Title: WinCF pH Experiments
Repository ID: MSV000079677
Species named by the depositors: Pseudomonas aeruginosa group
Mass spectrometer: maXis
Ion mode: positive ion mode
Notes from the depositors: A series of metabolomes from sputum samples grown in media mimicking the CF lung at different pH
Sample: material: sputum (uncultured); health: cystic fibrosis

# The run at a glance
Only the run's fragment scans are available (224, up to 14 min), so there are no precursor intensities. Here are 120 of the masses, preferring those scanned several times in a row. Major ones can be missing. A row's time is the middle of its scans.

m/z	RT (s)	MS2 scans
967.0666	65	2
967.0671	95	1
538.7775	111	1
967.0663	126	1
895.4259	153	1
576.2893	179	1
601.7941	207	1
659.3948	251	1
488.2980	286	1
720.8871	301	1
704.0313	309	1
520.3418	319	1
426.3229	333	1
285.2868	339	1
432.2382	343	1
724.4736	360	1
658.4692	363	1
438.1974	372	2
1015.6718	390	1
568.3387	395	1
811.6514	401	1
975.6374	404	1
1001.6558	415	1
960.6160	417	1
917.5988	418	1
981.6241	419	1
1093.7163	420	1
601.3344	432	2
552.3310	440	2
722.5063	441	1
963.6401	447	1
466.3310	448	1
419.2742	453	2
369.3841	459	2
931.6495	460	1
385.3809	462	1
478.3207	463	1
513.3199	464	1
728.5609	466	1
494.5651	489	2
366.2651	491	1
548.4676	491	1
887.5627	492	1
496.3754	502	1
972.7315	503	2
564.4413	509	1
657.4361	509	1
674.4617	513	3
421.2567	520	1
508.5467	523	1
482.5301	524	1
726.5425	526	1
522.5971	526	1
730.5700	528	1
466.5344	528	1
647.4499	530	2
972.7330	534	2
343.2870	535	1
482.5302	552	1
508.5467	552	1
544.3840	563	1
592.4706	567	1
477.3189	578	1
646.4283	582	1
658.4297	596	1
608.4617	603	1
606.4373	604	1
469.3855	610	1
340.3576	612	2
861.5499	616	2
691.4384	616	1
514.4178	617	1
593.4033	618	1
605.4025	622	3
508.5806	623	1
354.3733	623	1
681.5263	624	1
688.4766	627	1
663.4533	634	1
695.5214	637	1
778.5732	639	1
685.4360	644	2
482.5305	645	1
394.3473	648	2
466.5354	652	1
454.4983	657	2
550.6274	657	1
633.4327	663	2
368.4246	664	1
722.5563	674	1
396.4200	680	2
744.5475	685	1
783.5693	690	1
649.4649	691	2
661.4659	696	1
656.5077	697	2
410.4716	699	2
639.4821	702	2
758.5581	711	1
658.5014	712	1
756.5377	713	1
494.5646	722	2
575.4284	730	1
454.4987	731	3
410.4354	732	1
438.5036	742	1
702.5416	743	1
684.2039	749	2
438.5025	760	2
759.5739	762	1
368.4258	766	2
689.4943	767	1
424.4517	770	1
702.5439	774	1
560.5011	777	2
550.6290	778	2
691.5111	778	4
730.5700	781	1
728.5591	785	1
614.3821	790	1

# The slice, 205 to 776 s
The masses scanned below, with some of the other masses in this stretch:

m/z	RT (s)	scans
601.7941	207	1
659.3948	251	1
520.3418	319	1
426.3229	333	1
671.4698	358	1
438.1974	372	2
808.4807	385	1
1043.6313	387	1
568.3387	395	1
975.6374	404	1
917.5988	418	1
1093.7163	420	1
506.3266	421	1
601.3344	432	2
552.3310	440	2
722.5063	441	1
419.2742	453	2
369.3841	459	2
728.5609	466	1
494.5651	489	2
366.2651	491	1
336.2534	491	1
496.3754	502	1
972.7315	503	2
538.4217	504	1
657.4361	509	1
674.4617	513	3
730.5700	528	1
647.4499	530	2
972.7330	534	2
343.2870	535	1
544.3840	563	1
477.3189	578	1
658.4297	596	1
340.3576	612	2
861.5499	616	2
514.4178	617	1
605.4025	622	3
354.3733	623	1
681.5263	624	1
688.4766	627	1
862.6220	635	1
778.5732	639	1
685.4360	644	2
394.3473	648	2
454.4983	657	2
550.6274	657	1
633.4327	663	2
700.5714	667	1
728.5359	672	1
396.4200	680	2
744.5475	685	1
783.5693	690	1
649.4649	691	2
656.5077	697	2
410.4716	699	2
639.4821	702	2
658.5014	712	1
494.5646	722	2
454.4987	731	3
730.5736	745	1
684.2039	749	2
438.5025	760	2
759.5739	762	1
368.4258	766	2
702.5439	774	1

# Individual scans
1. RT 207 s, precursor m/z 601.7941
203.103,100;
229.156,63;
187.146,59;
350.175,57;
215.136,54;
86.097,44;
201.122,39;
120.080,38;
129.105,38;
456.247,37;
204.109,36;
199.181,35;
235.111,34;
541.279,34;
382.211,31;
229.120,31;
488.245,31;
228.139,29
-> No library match. No confident formula. Small ions: 120.080 C8H10N+, 86.097 C5H12N+.

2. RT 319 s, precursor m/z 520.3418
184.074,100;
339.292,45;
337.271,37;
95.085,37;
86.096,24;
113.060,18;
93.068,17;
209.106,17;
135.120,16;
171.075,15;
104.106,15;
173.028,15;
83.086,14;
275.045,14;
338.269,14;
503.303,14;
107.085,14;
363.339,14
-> lysophosphatidylcholine; LPC 18:2; C26H50NO7P; [M+H]+.
Fragment ions: 339.292: C24H37N+• | 338.269: C20H36NO3+ | 113.060: C6H9O2+ | 107.085: C8H11+ | 95.085: C7H11+ | 86.096: C5H12N+ | 83.086: C6H11+

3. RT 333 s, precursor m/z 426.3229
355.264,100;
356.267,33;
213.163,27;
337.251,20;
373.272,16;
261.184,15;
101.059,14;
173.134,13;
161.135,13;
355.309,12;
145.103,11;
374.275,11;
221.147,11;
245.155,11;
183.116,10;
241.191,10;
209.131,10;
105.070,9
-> cholic acid, CC(CCC(=O)O)C1CCC2C3C(O)CC4CC(O)CCC4(C)C3CC(O)C12C or a close isomer (C24H40O5, [M+NH4]+). Confidence 0.92. Likely class: Steroids and steroid derivatives.
Fragment ions: 373.272: C24H37O3+ loss of 2 H2O + NH3 | 355.264: C24H35O2+ | 337.251: C24H33O+ | 213.163: C16H21+ | 209.131: C16H17+ | 183.116: C14H15+ | 105.070: C8H9+ | 101.059: C5H9O2+
Structure candidates for C24H40O5 [M+NH4]+, most likely first: cholic acid, CC(CCC(=O)O)C1CCC2C3C(O)CC4CC(O)CCC4(C)C3CC(O)C12C (0.21) | Muricholic acid, CC(CCC(=O)O)C1CCC2C3C(O)C(O)C4CC(O)CCC4(C)C3CCC12C (0.10) | CC(CCC(=O)O)C1C(O)CC2C3C(O)CC4CCCCC4(C)C3CC(O)C21C (0.07) | CC(CCC(=O)O)C1CC(O)C2C3CCC4CC(O)CCC4(C)C3C(O)CC12C (0.05) | 1,3,12-Trihydroxycholan-24-oic acid, CC(CCC(=O)O)C1CCC2C3CCC4CC(O)CC(O)C4(C)C3CC(O)C12C (0.04) | other (0.53)

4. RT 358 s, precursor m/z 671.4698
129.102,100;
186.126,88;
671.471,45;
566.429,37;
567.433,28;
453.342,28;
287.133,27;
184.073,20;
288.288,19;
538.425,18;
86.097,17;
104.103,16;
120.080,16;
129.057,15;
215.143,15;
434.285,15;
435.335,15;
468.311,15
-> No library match. No confident formula. Small ions: 120.080 C8H10N+, 86.097 C5H12N+.

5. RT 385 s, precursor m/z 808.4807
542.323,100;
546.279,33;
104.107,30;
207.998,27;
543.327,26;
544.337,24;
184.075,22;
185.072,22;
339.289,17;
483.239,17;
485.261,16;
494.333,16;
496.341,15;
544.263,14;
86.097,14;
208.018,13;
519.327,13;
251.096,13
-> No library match. No confident formula. Small ions: 104.107 C5H14NO+, 86.097 C5H12N+.

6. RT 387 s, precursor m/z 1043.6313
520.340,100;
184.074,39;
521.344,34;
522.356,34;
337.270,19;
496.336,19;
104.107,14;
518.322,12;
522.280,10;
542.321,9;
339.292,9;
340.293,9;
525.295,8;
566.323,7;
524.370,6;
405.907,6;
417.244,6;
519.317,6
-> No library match. No confident formula. Small ions: 104.107 C5H14NO+.

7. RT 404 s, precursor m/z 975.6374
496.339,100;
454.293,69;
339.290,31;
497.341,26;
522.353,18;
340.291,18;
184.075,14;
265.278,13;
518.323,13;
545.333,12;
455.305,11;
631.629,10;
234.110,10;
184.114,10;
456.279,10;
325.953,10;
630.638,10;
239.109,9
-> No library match. No confident formula.

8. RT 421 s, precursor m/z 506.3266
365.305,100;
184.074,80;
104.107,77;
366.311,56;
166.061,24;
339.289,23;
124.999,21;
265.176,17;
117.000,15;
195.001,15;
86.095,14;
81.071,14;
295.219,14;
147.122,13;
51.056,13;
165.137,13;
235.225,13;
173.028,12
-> Level 4: C25H49NO7P+.
Fragment ions: 366.311: C19H45NO3P+ | 365.305: C23H41O3+ | 339.289: C21H39O3+ | 124.999: C2H6O4P+ | 104.107: C5H14NO+ | 81.071: C6H9+

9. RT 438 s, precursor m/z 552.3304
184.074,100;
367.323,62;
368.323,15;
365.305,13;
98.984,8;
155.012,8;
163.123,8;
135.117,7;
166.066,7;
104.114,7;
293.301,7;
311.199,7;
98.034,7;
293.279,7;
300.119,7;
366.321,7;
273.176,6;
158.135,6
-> Tentative composition C26H51NO9P+. Confidence 0.60. Likely class: Glycerophospholipids.
Fragment ions: 365.305: C23H41O3+ | 311.199: C14H32O5P+ | 300.119: C10H23NO7P+ | 166.066: C12H8N+ | 135.117: C10H15+ | 98.984: H4O4P+

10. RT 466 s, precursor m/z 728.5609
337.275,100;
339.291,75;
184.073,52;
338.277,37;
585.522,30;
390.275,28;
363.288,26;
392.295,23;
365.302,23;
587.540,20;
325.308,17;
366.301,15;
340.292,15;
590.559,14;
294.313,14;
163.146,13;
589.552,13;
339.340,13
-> Composition C41H79NO7P+; not identified further. Confidence 0.99. Likely class: Glycerophospholipids.
Fragment ions: 589.552: C39H73O3+ | 587.540: C39H71O3+ | 585.522: C39H69O3+ | 392.295: C27H38NO+ | 390.275: C20H41NO4P+ | 366.301: C22H40NO3+ | 363.288: C23H39O3+ | 337.275: C21H37O3+ | 325.308: C21H41O2+

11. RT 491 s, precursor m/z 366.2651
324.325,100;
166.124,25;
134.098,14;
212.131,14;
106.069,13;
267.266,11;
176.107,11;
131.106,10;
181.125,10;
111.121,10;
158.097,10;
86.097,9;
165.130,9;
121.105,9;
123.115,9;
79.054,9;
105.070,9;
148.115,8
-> Tentative composition C21H36NO4+. Much of the strong signal is not assigned to this ion.

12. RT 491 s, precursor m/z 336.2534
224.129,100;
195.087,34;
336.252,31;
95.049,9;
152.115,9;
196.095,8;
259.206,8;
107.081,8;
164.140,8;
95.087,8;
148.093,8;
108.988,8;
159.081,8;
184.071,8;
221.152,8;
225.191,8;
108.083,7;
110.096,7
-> Composition C20H34NO3+; not identified further. Confidence 0.99.
Fragment ions: 336.252: precursor | 259.206: C18H27O+ loss of C2H7NO2 | 224.129: C12H18NO3+ | 221.152: C14H21O2+ | 159.081: C11H11O+ | 110.096: C7H12N+ | 95.049: C6H7O+

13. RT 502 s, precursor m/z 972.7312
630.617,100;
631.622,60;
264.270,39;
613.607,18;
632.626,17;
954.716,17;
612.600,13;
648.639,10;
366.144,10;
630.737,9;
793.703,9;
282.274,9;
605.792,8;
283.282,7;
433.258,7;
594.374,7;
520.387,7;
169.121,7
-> Lipid Hex2Cer 42:2;O2 (C54H101NO13, [M+H]+); chains and positions are not fixed. Confidence 0.92.
Fragment ions: 793.703: C53H93O4+ | 630.617: C42H80NO2+ | 433.258: C25H37O6+ | 264.270: C18H34N+

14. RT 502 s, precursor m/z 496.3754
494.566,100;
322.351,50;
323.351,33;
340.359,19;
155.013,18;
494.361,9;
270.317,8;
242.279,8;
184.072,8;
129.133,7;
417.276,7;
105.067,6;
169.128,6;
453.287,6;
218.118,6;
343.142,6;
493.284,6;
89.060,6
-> Tentative composition C25H55NO6P+.

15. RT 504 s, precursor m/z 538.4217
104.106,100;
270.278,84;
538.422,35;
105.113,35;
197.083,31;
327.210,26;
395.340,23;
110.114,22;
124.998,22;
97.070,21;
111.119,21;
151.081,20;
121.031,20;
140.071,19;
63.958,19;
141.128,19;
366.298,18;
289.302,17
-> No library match. No confident formula. Small ions: 141.128 C9H17O+, 140.071 C7H10NO2+, 105.113 C3H13N4+, 104.106 C5H14NO+.

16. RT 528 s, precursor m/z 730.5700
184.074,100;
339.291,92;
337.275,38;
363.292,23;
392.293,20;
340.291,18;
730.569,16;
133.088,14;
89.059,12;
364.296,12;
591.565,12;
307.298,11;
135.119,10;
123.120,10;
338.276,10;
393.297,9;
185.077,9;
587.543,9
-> Composition C41H81NO7P+; not identified further. Confidence 1.00. Likely class: Glycerophospholipids.
Fragment ions: 730.569: precursor | 364.296: C19H43NO3P+ | 339.291: C21H39O3+ | 337.275: C21H37O3+ | 307.298: C21H39O+

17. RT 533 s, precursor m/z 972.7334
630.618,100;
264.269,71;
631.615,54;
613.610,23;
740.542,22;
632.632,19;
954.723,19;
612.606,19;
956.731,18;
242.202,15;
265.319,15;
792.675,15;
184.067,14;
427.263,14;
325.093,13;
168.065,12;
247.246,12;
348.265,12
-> Likely formula C54H101NO13 ([M+H]+, ion C54H102NO13+). Confidence 0.99.
Fragment ions: 954.723: C54H100NO12+ loss of H2O | 792.675: C48H90NO7+ | 740.542: C42H76O10+• | 632.632: C42H82NO2+ | 630.618: C42H80NO2+ | 613.610: C39H81O4+ | 612.606: C42H78NO+ | 427.263: C30H35O2+ | 348.265: C22H36O3+• | 325.093: C15H17O8+ | 264.269: C18H34N+ | 242.202: C18H26+• | 168.065: C8H10NO3+

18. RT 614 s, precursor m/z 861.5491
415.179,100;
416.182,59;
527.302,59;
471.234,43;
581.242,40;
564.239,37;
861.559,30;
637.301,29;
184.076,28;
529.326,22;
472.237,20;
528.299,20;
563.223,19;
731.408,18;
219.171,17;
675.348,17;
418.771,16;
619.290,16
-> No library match. No confident formula.

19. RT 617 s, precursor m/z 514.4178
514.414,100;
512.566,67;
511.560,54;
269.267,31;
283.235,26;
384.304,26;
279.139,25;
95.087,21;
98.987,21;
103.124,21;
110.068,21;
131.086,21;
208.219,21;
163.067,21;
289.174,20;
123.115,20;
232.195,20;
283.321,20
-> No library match. No confident formula. Small ions: 131.086 C10H11+, 103.124 C5H15N2+.

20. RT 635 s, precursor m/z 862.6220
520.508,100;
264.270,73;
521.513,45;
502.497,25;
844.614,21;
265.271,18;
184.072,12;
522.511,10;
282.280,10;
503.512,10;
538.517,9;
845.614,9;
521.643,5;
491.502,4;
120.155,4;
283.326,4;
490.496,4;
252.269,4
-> C46H87NO13, [M+H]+: Hex2Cer 18:1;O2/16:0 or an isomer (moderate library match). Belongs to dihexosylceramide.
Fragment ions: 844.614: C46H86NO12+ loss of H2O | 538.517: C34H68NO3+ | 520.508: C34H66NO2+ | 502.497: C34H64NO+ | 490.496: C33H64NO+ | 282.280: C18H36NO+ | 264.270: C18H34N+ | 252.269: C17H34N+

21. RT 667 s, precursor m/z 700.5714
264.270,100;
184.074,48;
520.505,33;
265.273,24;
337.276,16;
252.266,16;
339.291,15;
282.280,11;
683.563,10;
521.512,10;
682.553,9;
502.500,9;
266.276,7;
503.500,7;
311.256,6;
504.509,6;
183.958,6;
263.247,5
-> Level 3: HexCer 18:1;O2/16:0 | C40H77NO8 | [M+H]+. Double-bond positions are not determined.
Fragment ions: 520.505: C34H66NO2+ | 502.500: C34H64NO+ | 337.276: C24H35N+• | 311.256: C19H35O3+ | 282.280: C18H36NO+ | 264.270: C18H34N+

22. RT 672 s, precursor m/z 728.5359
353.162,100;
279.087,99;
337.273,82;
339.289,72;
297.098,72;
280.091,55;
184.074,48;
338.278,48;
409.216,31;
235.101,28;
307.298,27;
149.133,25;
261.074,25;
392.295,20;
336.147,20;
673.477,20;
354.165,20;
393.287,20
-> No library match. No confident formula. Small ions: 149.133 C11H17+.

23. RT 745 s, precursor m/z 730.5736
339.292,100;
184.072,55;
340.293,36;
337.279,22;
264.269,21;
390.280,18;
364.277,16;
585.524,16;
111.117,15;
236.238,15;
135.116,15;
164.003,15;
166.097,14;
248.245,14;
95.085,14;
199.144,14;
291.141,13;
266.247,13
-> Tentative composition C41H81NO7P+. Confidence 0.86. Likely class: Glycerophospholipids.
Fragment ions: 585.524: C39H69O3+ | 390.280: C27H36NO+ | 339.292: C24H37N+• | 266.247: C17H32NO+ | 264.269: C18H34N+ | 236.238: C16H30N+ | 135.116: C10H15+ | 111.117: C8H15+ | 95.085: C7H11+

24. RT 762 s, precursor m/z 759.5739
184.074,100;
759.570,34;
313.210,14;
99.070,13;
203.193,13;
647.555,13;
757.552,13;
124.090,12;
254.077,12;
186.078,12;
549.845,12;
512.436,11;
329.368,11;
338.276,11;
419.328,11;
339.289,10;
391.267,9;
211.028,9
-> Tentative composition C42H81NO8P+. The selected precursor is its M+1 isotope peak. Confidence 0.51.

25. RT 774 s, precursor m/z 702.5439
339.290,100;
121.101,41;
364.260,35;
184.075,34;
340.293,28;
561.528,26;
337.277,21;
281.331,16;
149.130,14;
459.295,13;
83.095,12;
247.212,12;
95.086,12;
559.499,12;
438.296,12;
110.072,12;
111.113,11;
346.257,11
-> Composition C39H77NO7P+; not identified further. Confidence 0.99.
Fragment ions: 438.296: C21H45NO6P+ | 364.260: C18H39NO4P+ | 339.290: C21H39O3+ | 337.277: C24H35N+• | 121.101: C9H13+ | 95.086: C7H11+

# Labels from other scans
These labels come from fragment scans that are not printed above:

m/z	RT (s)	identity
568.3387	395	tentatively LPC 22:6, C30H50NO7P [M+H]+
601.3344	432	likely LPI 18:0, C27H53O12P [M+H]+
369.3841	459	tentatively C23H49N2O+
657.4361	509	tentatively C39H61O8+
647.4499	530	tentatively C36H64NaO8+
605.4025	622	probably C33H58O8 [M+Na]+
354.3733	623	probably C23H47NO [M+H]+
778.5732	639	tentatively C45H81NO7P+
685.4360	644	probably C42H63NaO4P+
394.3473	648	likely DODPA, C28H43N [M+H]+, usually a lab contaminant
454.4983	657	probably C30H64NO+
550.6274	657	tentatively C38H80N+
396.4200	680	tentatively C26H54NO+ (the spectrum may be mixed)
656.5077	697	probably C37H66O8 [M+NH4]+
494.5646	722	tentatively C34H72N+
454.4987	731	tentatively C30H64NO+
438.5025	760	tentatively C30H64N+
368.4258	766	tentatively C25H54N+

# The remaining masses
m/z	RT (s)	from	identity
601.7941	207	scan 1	unknown
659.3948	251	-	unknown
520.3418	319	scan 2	LPC 18:2, C26H50NO7P [M+H]+
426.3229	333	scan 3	cholic acid or an isomer, C24H40O5 [M+NH4]+
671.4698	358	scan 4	unknown
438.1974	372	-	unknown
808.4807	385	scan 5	unknown
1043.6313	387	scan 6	unknown
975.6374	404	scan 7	unknown
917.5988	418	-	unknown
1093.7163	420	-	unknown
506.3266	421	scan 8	C25H49NO7P+
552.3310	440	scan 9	tentatively C26H51NO9P+
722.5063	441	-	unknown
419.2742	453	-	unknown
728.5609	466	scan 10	C41H79NO7P+
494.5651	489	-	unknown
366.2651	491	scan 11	tentatively C21H36NO4+ (the spectrum may be mixed)
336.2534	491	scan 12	C20H34NO3+
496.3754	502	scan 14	tentatively C25H55NO6P+
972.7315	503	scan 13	Hex2Cer 42:2;O2, C54H101NO13 [M+H]+
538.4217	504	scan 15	unknown
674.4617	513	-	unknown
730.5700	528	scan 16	C41H81NO7P+
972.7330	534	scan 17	probably C54H101NO13 [M+H]+
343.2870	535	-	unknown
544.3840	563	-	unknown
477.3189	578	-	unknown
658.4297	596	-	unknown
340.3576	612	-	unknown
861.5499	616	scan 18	unknown
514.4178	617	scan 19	unknown
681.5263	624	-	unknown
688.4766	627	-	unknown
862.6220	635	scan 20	tentatively Hex2Cer 18:1;O2/16:0 or an isomer, C46H87NO13 [M+H]+
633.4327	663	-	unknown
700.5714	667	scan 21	HexCer 18:1;O2/16:0, C40H77NO8 [M+H]+
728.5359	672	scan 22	unknown
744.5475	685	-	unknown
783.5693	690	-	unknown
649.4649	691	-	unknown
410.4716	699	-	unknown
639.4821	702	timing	probably [M+H]+ of the molecule that gives 656.5077 (C37H66O8)
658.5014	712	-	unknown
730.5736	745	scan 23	tentatively C41H81NO7P+
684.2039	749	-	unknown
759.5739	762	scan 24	perhaps an isotope peak of C42H81NO8P+
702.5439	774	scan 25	C39H77NO7P+

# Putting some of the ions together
- At 697 s, 2 masses probably come from one molecule, C37H66O8: 656.5077 [M+NH4]+ and 639.4821 [M+H]+.